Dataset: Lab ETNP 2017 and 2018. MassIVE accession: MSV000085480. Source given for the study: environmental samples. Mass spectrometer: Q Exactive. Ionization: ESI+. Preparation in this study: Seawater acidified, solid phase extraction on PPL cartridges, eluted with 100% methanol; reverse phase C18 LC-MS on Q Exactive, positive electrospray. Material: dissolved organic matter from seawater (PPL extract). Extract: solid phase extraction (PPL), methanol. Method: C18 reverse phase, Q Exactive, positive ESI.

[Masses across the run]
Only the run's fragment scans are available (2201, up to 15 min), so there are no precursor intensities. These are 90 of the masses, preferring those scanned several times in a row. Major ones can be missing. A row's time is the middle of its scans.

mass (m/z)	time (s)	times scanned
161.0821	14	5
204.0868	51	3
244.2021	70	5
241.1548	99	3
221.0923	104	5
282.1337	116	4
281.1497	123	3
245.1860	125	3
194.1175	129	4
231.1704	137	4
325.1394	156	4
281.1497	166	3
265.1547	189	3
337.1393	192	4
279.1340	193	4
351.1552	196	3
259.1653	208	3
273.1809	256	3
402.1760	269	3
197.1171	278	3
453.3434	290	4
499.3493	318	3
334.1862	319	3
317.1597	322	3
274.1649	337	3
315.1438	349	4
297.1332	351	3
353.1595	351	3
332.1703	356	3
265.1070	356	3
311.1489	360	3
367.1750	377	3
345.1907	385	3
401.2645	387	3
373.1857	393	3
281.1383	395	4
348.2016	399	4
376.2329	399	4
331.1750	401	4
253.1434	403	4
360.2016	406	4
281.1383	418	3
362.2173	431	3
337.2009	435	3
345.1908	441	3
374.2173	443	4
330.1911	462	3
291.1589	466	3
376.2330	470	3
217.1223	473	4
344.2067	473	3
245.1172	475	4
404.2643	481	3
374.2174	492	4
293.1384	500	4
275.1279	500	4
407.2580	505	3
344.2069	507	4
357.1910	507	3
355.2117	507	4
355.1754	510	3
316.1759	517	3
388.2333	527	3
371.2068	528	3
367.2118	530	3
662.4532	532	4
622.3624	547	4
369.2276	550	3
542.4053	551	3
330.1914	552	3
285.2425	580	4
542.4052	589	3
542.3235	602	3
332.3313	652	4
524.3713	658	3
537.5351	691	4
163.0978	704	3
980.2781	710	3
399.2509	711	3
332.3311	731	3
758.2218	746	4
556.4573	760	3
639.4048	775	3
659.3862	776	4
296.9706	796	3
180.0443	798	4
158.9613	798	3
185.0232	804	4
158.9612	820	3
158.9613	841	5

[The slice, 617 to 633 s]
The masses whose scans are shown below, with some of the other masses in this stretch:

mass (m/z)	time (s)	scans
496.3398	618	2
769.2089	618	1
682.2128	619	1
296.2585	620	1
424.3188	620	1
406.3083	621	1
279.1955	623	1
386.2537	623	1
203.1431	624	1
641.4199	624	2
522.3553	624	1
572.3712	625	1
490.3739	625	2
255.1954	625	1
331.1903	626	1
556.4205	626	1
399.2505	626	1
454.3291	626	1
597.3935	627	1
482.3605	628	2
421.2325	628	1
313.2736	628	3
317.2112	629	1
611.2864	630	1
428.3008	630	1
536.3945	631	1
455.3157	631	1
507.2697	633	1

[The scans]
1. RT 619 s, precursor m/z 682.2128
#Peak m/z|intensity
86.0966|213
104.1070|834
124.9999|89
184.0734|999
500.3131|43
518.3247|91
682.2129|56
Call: Fragments with one fitting formula: 104.1070 C5H14NO+, 86.0966 C5H12N+.

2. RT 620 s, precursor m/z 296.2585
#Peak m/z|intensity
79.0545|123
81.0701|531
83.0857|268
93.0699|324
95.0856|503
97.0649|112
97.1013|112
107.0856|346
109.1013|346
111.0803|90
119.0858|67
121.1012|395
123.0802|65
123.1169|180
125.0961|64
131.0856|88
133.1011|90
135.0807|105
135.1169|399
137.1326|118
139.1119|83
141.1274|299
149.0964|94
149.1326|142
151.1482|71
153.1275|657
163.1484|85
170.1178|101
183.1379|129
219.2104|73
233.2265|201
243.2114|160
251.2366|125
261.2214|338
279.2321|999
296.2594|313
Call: Ion formula C18H34NO2+; adduct and structure open.
Peak formulas, by exact mass:
  79.0545 = C6H7+
  81.0701 = C6H9+
  83.0857 = C6H11+
  93.0699 = C7H9+
  95.0856 = C7H11+
  97.0649 = C6H9O+ (C12H25NO lost)
  97.1013 = C7H13+ (C11H21NO2 lost)
  107.0856 = C8H11+ (C10H23NO2 lost)
  109.1013 = C8H13+ (C10H21NO2 lost)
  111.0803 = C7H11O+ (C11H23NO lost)
  119.0858 = C9H11+
  121.1012 = C9H13+ (C9H21NO2 lost)
  123.0802 = C8H11O+ (C10H23NO lost)
  123.1169 = C9H15+ (C9H19NO2 lost)
  125.0961 = C8H13O+ (C10H21NO lost)
  131.0856 = C10H11+
  133.1011 = C10H13+
  135.0807 = C9H11O+
  135.1169 = C10H15+ (C8H19NO2 lost)
  137.1326 = C10H17+ (C8H17NO2 lost)
  139.1119 = C9H15O+ (C9H19NO lost)
  141.1274 = C9H17O+ (C9H17NO lost)
  149.0964 = C10H13O+
  149.1326 = C11H17+ (C7H17NO2 lost)
  151.1482 = C11H19+ (C7H15NO2 lost)
  153.1275 = C10H17O+ (C8H17NO lost)
  163.1484 = C12H19+ (C6H15NO2 lost)
  170.1178 = C9H16NO2+ (C9H18 lost)
  183.1379 = C11H19O2+ (C7H15N lost)
  219.2104 = C16H27+ (C2H7NO2 lost)
  233.2265 = C17H29+ (CH5NO2 lost)
  243.2114 = C18H27+ (2 H2O + NH3 lost)
  251.2366 = C17H31O+ (CH3NO lost)
  261.2214 = C18H29O+ (H2O + NH3 lost)
  279.2321 = C18H31O2+ (NH3 lost)
  296.2594 = C18H34NO2+ precursor

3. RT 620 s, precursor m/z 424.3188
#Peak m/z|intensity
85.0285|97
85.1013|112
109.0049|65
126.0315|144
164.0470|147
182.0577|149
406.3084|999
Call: Likely formula C21H46NO5P ([M+H]+, ion C21H47NO5P+).
Peak formulas, by exact mass:
  85.0285 = C4H5O2+
  85.1013 = C6H13+
  109.0049 = C2H6O3P+
  126.0315 = C2H9NO3P+
  164.0470 = C5H11NO3P+
  182.0577 = C5H13NO4P+
  406.3084 = C21H45NO4P+ (H2O lost)
Structure candidates for C21H46NO5P [M+H]+, most likely first:
  17% CCCCCCCCCCCCCCCCOCC(O)COP(=O)(O)CCN (in silico)
  83% something else

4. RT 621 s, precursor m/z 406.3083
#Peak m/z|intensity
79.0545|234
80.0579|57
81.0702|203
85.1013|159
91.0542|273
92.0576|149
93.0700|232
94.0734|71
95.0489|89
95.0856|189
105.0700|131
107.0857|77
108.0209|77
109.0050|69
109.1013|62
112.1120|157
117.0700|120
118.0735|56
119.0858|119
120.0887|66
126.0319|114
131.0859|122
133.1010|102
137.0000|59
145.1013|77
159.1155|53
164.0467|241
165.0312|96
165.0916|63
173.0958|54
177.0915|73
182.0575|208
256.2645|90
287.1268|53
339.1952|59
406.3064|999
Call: Ion formula C21H45NO4P+; adduct and structure open. This ion alone may not settle the call.
Peak formulas, by exact mass:
  79.0545 = C6H7+
  81.0702 = C6H9+
  85.1013 = C6H13+
  91.0542 = C7H7+
  93.0700 = C7H9+
  95.0489 = C6H7O+
  95.0856 = C7H11+
  105.0700 = C8H9+
  107.0857 = C8H11+
  109.0050 = C2H6O3P+
  109.1013 = C8H13+
  112.1120 = C7H14N+
  117.0700 = C9H9+
  119.0858 = C9H11+
  126.0319 = C2H9NO3P+
  131.0859 = C10H11+
  133.1010 = C10H13+
  137.0000 = C3H6O4P+
  145.1013 = C11H13+
  164.0467 = C5H11NO3P+
  165.0312 = C5H10O4P+
  173.0958 = C12H13O+
  182.0575 = C5H13NO4P+
  256.2645 = C16H34NO+ (C5H11O3P lost)
  406.3064 = C21H45NO4P+ precursor

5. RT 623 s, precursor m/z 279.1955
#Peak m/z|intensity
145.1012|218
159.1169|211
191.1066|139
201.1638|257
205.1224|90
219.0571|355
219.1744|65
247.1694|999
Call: Ion formula C17H27O3+; adduct and structure open.
Peak formulas, by exact mass:
  145.1012 = C11H13+ (C6H14O3 lost)
  159.1169 = C12H15+ (C5H12O3 lost)
  191.1066 = C12H15O2+ (C5H12O lost)
  201.1638 = C15H21+ (C2H6O3 lost)
  205.1224 = C13H17O2+ (C4H10O lost)
  219.1744 = C15H23O+ (C2H4O2 lost)
  247.1694 = C16H23O2+ (CH4O lost)

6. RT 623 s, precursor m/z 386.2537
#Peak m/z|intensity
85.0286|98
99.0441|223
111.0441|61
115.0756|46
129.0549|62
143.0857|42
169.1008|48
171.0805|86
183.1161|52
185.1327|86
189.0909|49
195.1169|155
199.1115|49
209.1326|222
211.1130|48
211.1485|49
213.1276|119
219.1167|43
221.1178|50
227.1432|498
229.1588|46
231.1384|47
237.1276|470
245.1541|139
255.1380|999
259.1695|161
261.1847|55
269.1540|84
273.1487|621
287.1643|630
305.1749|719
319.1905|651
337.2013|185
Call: Likely formula C20H32O6 ([M+NH4]+, ion C20H36NO6+).
Peak formulas, by exact mass:
  85.0286 = C4H5O2+
  99.0441 = C5H7O2+
  111.0441 = C6H7O2+
  115.0756 = C6H11O2+
  129.0549 = C6H9O3+
  143.0857 = C11H11+
  169.1008 = C13H13+
  171.0805 = C12H11O+
  183.1161 = C14H15+
  185.1327 = C14H17+
  189.0909 = C12H13O2+
  195.1169 = C15H15+
  199.1115 = C14H15O+
  209.1326 = C16H17+
  211.1485 = C16H19+
  255.1380 = C17H19O2+
  259.1695 = C17H23O2+
  261.1847 = C17H25O2+
  269.1540 = C18H21O2+
  273.1487 = C17H21O3+
  287.1643 = C18H23O3+
  305.1749 = C18H25O4+
  319.1905 = C19H27O4+
  337.2013 = C19H29O5+

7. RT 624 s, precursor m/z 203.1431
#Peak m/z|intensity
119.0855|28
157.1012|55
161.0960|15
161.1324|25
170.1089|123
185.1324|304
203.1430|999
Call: Ion formula C14H19O+; adduct and structure open.
Peak formulas, by exact mass:
  119.0855 = C9H11+ (C5H8O lost)
  157.1012 = C12H13+ (C2H6O lost)
  161.0960 = C11H13O+ (C3H6 lost)
  161.1324 = C12H17+ (C2H2O lost)
  170.1089 = C13H14+•
  185.1324 = C14H17+ (H2O lost)
  203.1430 = C14H19O+ precursor

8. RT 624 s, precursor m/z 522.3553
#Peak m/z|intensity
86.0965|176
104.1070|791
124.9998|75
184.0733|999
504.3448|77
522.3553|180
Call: lysophosphatidylcholine; LPC 18:1; C26H52NO7P; [M+H]+. The chain is known only by its carbons and double bonds.
Peak formulas, by exact mass:
  86.0965 = C5H12N+
  104.1070 = C5H14NO+
  124.9998 = C2H6O4P+
  184.0733 = C5H15NO4P+
  504.3448 = C26H51NO6P+ (H2O lost)
  522.3553 = C26H53NO7P+ precursor

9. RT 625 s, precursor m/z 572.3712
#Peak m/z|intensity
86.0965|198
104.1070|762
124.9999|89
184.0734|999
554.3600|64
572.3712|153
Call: [M+H]+ of LPC 22:4, C30H54NO7P (rule-based lipid annotation).
Peak formulas, by exact mass:
  86.0965 = C5H12N+
  104.1070 = C5H14NO+
  124.9999 = C2H6O4P+
  184.0734 = C5H15NO4P+
  554.3600 = C30H53NO6P+ (H2O lost)
  572.3712 = C30H55NO7P+ precursor

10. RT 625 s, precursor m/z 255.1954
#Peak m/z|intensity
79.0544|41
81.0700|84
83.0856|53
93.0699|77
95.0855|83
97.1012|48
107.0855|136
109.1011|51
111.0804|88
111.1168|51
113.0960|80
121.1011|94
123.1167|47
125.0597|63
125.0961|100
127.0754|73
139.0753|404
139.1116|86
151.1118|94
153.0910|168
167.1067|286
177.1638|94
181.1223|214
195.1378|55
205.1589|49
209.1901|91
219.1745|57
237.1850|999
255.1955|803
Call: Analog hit: b-Caryophyllene oxide | C=C1CCC2OC2(C)CCC2C1CC2(C)C | [M+H]+ | delta +34.0055 | +H2O2. 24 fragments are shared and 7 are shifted. Likely C15H26O3, observed as [M+H]+. Likely change: two hydroxyls across a double bond. The scaffold is a hypothesis.
Peak formulas, by exact mass:
  79.0544 = C6H7+ (C9H20O3 lost)
  81.0700 = C6H9+ (C9H18O3 lost)
  83.0856 = C6H11+ (C9H16O3 lost)
  93.0699 = C7H9+ (C8H18O3 lost)
  95.0855 = C7H11+ (C8H16O3 lost)
  97.1012 = C7H13+ (C8H14O3 lost)
  107.0855 = C8H11+ (C7H16O3 lost)
  109.1011 = C8H13+ (C7H14O3 lost)
  111.0804 = C7H11O+ (C8H16O2 lost)
  111.1168 = C8H15+ (C7H12O3 lost)
  121.1011 = C9H13+ (C6H14O3 lost)
  123.1167 = C9H15+ (C6H12O3 lost)
  125.0597 = C7H9O2+ (C8H18O lost)
  125.0961 = C8H13O+ (C7H14O2 lost)
  127.0754 = C7H11O2+ (C8H16O lost)
  139.0753 = C8H11O2+ (C7H16O lost)
  139.1116 = C9H15O+ (C6H12O2 lost)
  151.1118 = C10H15O+ (C5H12O2 lost)
  153.0910 = C9H13O2+ (C6H14O lost)
  167.1067 = C10H15O2+ (C5H12O lost)
  177.1638 = C13H21+ (C2H6O3 lost)
  181.1223 = C11H17O2+ (C4H10O lost)
  195.1378 = C12H19O2+ (C3H8O lost)
  237.1850 = C15H25O2+ (H2O lost)
  255.1955 = C15H27O3+ precursor

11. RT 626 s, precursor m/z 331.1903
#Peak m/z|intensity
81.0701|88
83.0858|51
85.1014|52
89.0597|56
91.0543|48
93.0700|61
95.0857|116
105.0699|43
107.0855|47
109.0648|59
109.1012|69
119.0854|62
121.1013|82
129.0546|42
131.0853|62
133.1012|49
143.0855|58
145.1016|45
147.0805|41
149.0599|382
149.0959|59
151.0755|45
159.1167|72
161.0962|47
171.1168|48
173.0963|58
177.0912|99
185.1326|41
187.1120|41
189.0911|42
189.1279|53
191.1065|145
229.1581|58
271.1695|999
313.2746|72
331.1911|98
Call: Ion formula C20H27O4+; adduct and structure open.
Peak formulas, by exact mass:
  81.0701 = C6H9+
  83.0858 = C6H11+
  85.1014 = C6H13+
  91.0543 = C7H7+
  93.0700 = C7H9+
  95.0857 = C7H11+
  105.0699 = C8H9+
  107.0855 = C8H11+
  109.0648 = C7H9O+
  109.1012 = C8H13+
  119.0854 = C9H11+
  121.1013 = C9H13+
  129.0546 = C6H9O3+
  131.0853 = C10H11+
  133.1012 = C10H13+ (C10H14O4 lost)
  143.0855 = C11H11+ (C9H16O4 lost)
  145.1016 = C11H13+ (C9H14O4 lost)
  147.0805 = C10H11O+ (C10H16O3 lost)
  149.0599 = C9H9O2+ (C11H18O2 lost)
  149.0959 = C10H13O+ (C10H14O3 lost)
  151.0755 = C9H11O2+ (C11H16O2 lost)
  159.1167 = C12H15+ (C8H12O4 lost)
  161.0962 = C11H13O+ (C9H14O3 lost)
  171.1168 = C13H15+ (C7H12O4 lost)
  173.0963 = C12H13O+ (C8H14O3 lost)
  177.0912 = C11H13O2+ (C9H14O2 lost)
  185.1326 = C14H17+ (C6H10O4 lost)
  187.1120 = C13H15O+ (C7H12O3 lost)
  189.0911 = C12H13O2+ (C8H14O2 lost)
  189.1279 = C13H17O+ (C7H10O3 lost)
  191.1065 = C12H15O2+ (C8H12O2 lost)
  229.1581 = C16H21O+ (C4H6O3 lost)
  271.1695 = C18H23O2+ (C2H4O2 lost)
  331.1911 = C20H27O4+ precursor

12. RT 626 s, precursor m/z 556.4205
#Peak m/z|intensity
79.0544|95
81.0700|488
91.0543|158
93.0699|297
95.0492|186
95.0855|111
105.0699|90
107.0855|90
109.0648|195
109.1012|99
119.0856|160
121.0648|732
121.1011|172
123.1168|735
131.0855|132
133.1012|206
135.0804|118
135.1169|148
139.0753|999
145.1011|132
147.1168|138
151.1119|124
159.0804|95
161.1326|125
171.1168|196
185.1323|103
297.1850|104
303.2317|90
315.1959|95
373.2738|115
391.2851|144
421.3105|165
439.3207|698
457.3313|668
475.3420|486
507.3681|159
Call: Likely formula C31H54O7 ([M+NH4]+, ion C31H58NO7+).
Peak formulas, by exact mass:
  79.0544 = C6H7+
  81.0700 = C6H9+
  91.0543 = C7H7+
  93.0699 = C7H9+
  95.0492 = C6H7O+
  95.0855 = C7H11+
  105.0699 = C8H9+
  107.0855 = C8H11+
  109.0648 = C7H9O+
  109.1012 = C8H13+
  119.0856 = C9H11+
  121.0648 = C8H9O+
  121.1011 = C9H13+
  123.1168 = C9H15+
  131.0855 = C10H11+
  133.1012 = C10H13+
  135.0804 = C9H11O+
  135.1169 = C10H15+
  139.0753 = C8H11O2+
  145.1011 = C11H13+
  147.1168 = C11H15+
  151.1119 = C10H15O+
  159.0804 = C11H11O+
  161.1326 = C12H17+
  171.1168 = C13H15+
  185.1323 = C14H17+
  297.1850 = C20H25O2+
  303.2317 = C20H31O2+
  439.3207 = C29H43O3+
  457.3313 = C29H45O4+
  475.3420 = C29H47O5+
  507.3681 = C30H51O6+

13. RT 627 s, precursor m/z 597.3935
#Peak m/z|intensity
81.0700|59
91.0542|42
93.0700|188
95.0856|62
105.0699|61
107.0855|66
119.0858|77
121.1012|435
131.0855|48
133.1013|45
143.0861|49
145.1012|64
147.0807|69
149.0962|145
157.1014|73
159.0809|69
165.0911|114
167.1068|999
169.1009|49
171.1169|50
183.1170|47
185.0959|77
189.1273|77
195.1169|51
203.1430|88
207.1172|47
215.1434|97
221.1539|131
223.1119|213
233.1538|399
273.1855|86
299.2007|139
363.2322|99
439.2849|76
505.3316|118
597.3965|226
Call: Best ion formula, uncertain: C40H53O4+. Class: Prenol lipids.
Peak formulas, by exact mass:
  81.0700 = C6H9+
  91.0542 = C7H7+
  93.0700 = C7H9+
  95.0856 = C7H11+
  105.0699 = C8H9+
  107.0855 = C8H11+
  119.0858 = C9H11+
  121.1012 = C9H13+
  131.0855 = C10H11+
  133.1013 = C10H13+
  143.0861 = C11H11+
  145.1012 = C11H13+
  147.0807 = C10H11O+
  149.0962 = C10H13O+
  157.1014 = C12H13+
  159.0809 = C11H11O+
  165.0911 = C10H13O2+
  167.1068 = C10H15O2+
  169.1009 = C13H13+
  171.1169 = C13H15+
  183.1170 = C14H15+
  185.0959 = C13H13O+
  189.1273 = C13H17O+
  195.1169 = C15H15+
  203.1430 = C14H19O+
  207.1172 = C16H15+
  215.1434 = C15H19O+
  221.1539 = C14H21O2+
  223.1119 = C16H15O+
  233.1538 = C15H21O2+
  273.1855 = C18H25O2+
  299.2007 = C20H27O2+
  363.2322 = C25H31O2+
  439.2849 = C28H39O4+ (C12H14 lost)
  505.3316 = C33H45O4+ (C7H8 lost)
  597.3965 = C40H53O4+ precursor

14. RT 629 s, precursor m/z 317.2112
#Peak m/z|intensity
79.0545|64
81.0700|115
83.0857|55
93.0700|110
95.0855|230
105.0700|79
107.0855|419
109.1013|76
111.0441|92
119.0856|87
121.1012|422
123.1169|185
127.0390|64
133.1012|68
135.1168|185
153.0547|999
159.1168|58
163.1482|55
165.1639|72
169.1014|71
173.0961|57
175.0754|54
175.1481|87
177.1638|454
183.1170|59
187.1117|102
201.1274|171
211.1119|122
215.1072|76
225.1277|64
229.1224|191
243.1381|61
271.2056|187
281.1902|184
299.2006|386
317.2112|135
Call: Ion formula C20H29O3+; adduct and structure open.
Peak formulas, by exact mass:
  79.0545 = C6H7+
  81.0700 = C6H9+
  83.0857 = C6H11+
  93.0700 = C7H9+
  95.0855 = C7H11+
  105.0700 = C8H9+
  107.0855 = C8H11+
  109.1013 = C8H13+
  111.0441 = C6H7O2+
  119.0856 = C9H11+ (C11H18O3 lost)
  121.1012 = C9H13+ (C11H16O3 lost)
  123.1169 = C9H15+ (C11H14O3 lost)
  127.0390 = C6H7O3+ (C14H22 lost)
  133.1012 = C10H13+ (C10H16O3 lost)
  135.1168 = C10H15+ (C10H14O3 lost)
  153.0547 = C8H9O3+ (C12H20 lost)
  159.1168 = C12H15+ (C8H14O3 lost)
  163.1482 = C12H19+ (C8H10O3 lost)
  165.1639 = C12H21+ (C8H8O3 lost)
  169.1014 = C13H13+ (C7H16O3 lost)
  173.0961 = C12H13O+ (C8H16O2 lost)
  175.0754 = C11H11O2+ (C9H18O lost)
  175.1481 = C13H19+ (C7H10O3 lost)
  177.1638 = C13H21+ (C7H8O3 lost)
  183.1170 = C14H15+ (C6H14O3 lost)
  187.1117 = C13H15O+ (C7H14O2 lost)
  201.1274 = C14H17O+ (C6H12O2 lost)
  215.1072 = C14H15O2+ (C6H14O lost)
  229.1224 = C15H17O2+ (C5H12O lost)
  243.1381 = C16H19O2+ (C4H10O lost)
  271.2056 = C19H27O+ (CH2O2 lost)
  281.1902 = C20H25O+ (2 H2O lost)
  299.2006 = C20H27O2+ (H2O lost)
  317.2112 = C20H29O3+ precursor

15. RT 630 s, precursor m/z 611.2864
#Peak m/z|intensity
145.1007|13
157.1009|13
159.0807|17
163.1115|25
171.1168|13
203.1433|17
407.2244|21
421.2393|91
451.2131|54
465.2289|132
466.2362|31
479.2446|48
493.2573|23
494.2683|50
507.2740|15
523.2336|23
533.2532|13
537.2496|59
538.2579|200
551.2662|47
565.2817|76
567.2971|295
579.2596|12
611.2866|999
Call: Likely formula C35H38N4O6 ([M+H]+, ion C35H39N4O6+). Class: Tetrapyrroles and derivatives.
Peak formulas, by exact mass:
  145.1007 = C11H13+
  157.1009 = C12H13+
  159.0807 = C11H11O+
  163.1115 = C11H15O+
  171.1168 = C13H15+
  203.1433 = C14H19O+
  421.2393 = C28H29N4+ (C7H10O6 lost)
  465.2289 = C29H29N4O2+ (C6H10O4 lost)
  479.2446 = C30H31N4O2+ (C5H8O4 lost)
  494.2683 = C33H36NO3+ (C2H3N3O3 lost)
  523.2336 = C31H31N4O4+ (C4H8O2 lost)
  537.2496 = C32H33N4O4+ (C3H6O2 lost)
  538.2579 = C34H36NO5+ (CH3N3O lost)
  551.2662 = C33H35N4O4+ (C2H4O2 lost)
  565.2817 = C34H37N4O4+ (CH2O2 lost)
  567.2971 = C34H39N4O4+ (CO2 lost)
  579.2596 = C34H35N4O5+ (CH4O lost)
  611.2866 = C35H39N4O6+ precursor
Structure candidates for C35H38N4O6 [M+H]+, most likely first:
  6% CCC1=C(C)C2=NC1=CC1=NC(=C(CC(=O)OC)C3=NC(=CC4=NC(=C2)C(CC)=C4C)C(C)C3CCC(=O)O)C(C(=O)O)=C1C (in silico)
  6% CCC1c2cc3[nH]c4c(c3C)C(=O)C(C(=O)O)c4c3nc(cc4[nH]c(cc(n2)C1C)c(C(C)=O)c4C)C(C)C3CCC(=O)OC
  88% something else

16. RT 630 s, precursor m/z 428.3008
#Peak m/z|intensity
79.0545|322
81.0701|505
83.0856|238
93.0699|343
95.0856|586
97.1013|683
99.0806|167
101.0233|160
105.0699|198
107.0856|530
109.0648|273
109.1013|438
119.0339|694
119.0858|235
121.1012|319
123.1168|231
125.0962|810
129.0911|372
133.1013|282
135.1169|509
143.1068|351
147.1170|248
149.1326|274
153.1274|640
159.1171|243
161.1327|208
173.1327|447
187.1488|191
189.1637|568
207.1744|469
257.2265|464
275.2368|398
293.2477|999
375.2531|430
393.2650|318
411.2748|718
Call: Likely formula C23H38O6 ([M+NH4]+, ion C23H42NO6+).
Peak formulas, by exact mass:
  79.0545 = C6H7+
  81.0701 = C6H9+
  83.0856 = C6H11+
  93.0699 = C7H9+
  95.0856 = C7H11+
  97.1013 = C7H13+
  99.0806 = C6H11O+
  101.0233 = C4H5O3+
  105.0699 = C8H9+
  107.0856 = C8H11+
  109.0648 = C7H9O+
  109.1013 = C8H13+
  119.0339 = C4H7O4+
  119.0858 = C9H11+
  121.1012 = C9H13+
  123.1168 = C9H15+
  125.0962 = C8H13O+
  129.0911 = C7H13O2+
  133.1013 = C10H13+
  135.1169 = C10H15+
  143.1068 = C8H15O2+
  147.1170 = C11H15+
  149.1326 = C11H17+
  153.1274 = C10H17O+
  159.1171 = C12H15+
  161.1327 = C12H17+
  173.1327 = C13H17+
  187.1488 = C14H19+
  189.1637 = C14H21+
  207.1744 = C14H23O+
  275.2368 = C19H31O+ (C4H11NO5 lost)
  293.2477 = C19H33O2+ (C4H9NO4 lost)
  375.2531 = C23H35O4+ (2 H2O + NH3 lost)
  393.2650 = C23H37O5+ (H2O + NH3 lost)
  411.2748 = C23H39O6+ (NH3 lost)

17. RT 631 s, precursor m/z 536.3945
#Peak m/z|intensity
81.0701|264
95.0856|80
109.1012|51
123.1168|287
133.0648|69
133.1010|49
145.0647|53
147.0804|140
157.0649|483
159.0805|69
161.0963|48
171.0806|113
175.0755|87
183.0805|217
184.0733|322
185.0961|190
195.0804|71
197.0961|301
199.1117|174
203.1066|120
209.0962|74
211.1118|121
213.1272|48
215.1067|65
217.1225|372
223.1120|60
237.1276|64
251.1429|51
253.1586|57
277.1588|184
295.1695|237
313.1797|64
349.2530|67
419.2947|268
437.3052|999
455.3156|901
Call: Formula only (level 4): ion C31H54NO6+; adduct uncertain.
Peak formulas, by exact mass:
  81.0701 = C6H9+
  95.0856 = C7H11+
  109.1012 = C8H13+
  123.1168 = C9H15+
  133.0648 = C9H9O+
  133.1010 = C10H13+
  145.0647 = C10H9O+
  147.0804 = C10H11O+
  157.0649 = C11H9O+
  159.0805 = C11H11O+
  161.0963 = C11H13O+
  171.0806 = C12H11O+
  175.0755 = C11H11O2+
  183.0805 = C13H11O+
  185.0961 = C13H13O+
  195.0804 = C14H11O+
  197.0961 = C14H13O+
  199.1117 = C14H15O+
  203.1066 = C13H15O2+
  209.0962 = C15H13O+
  211.1118 = C15H15O+
  213.1272 = C15H17O+
  215.1067 = C14H15O2+
  217.1225 = C14H17O2+
  223.1120 = C16H15O+
  237.1276 = C17H17O+
  251.1429 = C18H19O+
  253.1586 = C18H21O+
  277.1588 = C20H21O+
  419.2947 = C29H39O2+
  437.3052 = C29H41O3+
  455.3156 = C29H43O4+

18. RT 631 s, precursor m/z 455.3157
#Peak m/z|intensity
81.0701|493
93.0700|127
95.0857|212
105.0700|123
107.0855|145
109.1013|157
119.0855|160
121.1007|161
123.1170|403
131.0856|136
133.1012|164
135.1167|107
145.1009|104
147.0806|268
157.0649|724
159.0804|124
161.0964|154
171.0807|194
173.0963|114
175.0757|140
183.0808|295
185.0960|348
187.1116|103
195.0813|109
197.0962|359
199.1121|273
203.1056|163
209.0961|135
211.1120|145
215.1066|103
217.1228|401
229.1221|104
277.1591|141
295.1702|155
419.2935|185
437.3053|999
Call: Ion formula C29H43O4+; adduct and structure open.
Peak formulas, by exact mass:
  81.0701 = C6H9+
  93.0700 = C7H9+
  95.0857 = C7H11+
  105.0700 = C8H9+
  107.0855 = C8H11+
  109.1013 = C8H13+
  119.0855 = C9H11+
  121.1007 = C9H13+
  123.1170 = C9H15+
  131.0856 = C10H11+
  133.1012 = C10H13+
  135.1167 = C10H15+
  145.1009 = C11H13+
  147.0806 = C10H11O+
  157.0649 = C11H9O+
  159.0804 = C11H11O+
  161.0964 = C11H13O+
  171.0807 = C12H11O+
  173.0963 = C12H13O+
  175.0757 = C11H11O2+
  183.0808 = C13H11O+
  185.0960 = C13H13O+
  187.1116 = C13H15O+
  195.0813 = C14H11O+
  197.0962 = C14H13O+
  199.1121 = C14H15O+
  209.0961 = C15H13O+
  211.1120 = C15H15O+
  215.1066 = C14H15O2+
  217.1228 = C14H17O2+
  229.1221 = C15H17O2+
  295.1702 = C20H23O2+ (C9H20O2 lost)
  419.2935 = C29H39O2+ (2 H2O lost)
  437.3053 = C29H41O3+ (H2O lost)

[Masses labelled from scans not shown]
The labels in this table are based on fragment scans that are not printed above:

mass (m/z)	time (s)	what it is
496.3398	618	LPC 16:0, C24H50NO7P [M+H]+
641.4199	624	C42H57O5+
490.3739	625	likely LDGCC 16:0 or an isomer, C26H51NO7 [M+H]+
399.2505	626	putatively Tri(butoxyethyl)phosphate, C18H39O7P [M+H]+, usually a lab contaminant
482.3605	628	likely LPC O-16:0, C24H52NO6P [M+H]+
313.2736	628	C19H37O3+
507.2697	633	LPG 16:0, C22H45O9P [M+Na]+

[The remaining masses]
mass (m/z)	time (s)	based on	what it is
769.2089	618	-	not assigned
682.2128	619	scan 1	not assigned
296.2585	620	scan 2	C18H34NO2+
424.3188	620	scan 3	probably C21H46NO5P [M+H]+
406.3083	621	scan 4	probably C21H45NO4P+
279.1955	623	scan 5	C17H27O3+
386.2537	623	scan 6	probably C20H32O6 [M+NH4]+
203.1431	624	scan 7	C14H19O+
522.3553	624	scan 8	LPC 18:1, C26H52NO7P [M+H]+
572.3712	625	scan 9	LPC 22:4, C30H54NO7P [M+H]+
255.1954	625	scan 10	probably C15H26O3 [M+H]+
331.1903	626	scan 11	C20H27O4+
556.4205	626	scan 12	probably C31H54O7 [M+NH4]+
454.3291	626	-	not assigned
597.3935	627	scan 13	tentatively C40H53O4+
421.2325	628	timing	probably [M+Na]+ of the molecule that gives 399.2505 (putatively Tri(butoxyethyl)phosphate), usually a lab contaminant
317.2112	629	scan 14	C20H29O3+
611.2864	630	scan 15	probably C35H38N4O6 [M+H]+
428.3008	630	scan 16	probably C23H38O6 [M+NH4]+
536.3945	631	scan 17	C31H54NO6+
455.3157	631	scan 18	C29H43O4+

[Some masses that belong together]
- At 626 s, 2 masses probably come from one molecule, putatively Tri(butoxyethyl)phosphate (C18H39O7P), usually a lab contaminant: 399.2505 [M+H]+ and 421.2325 [M+Na]+.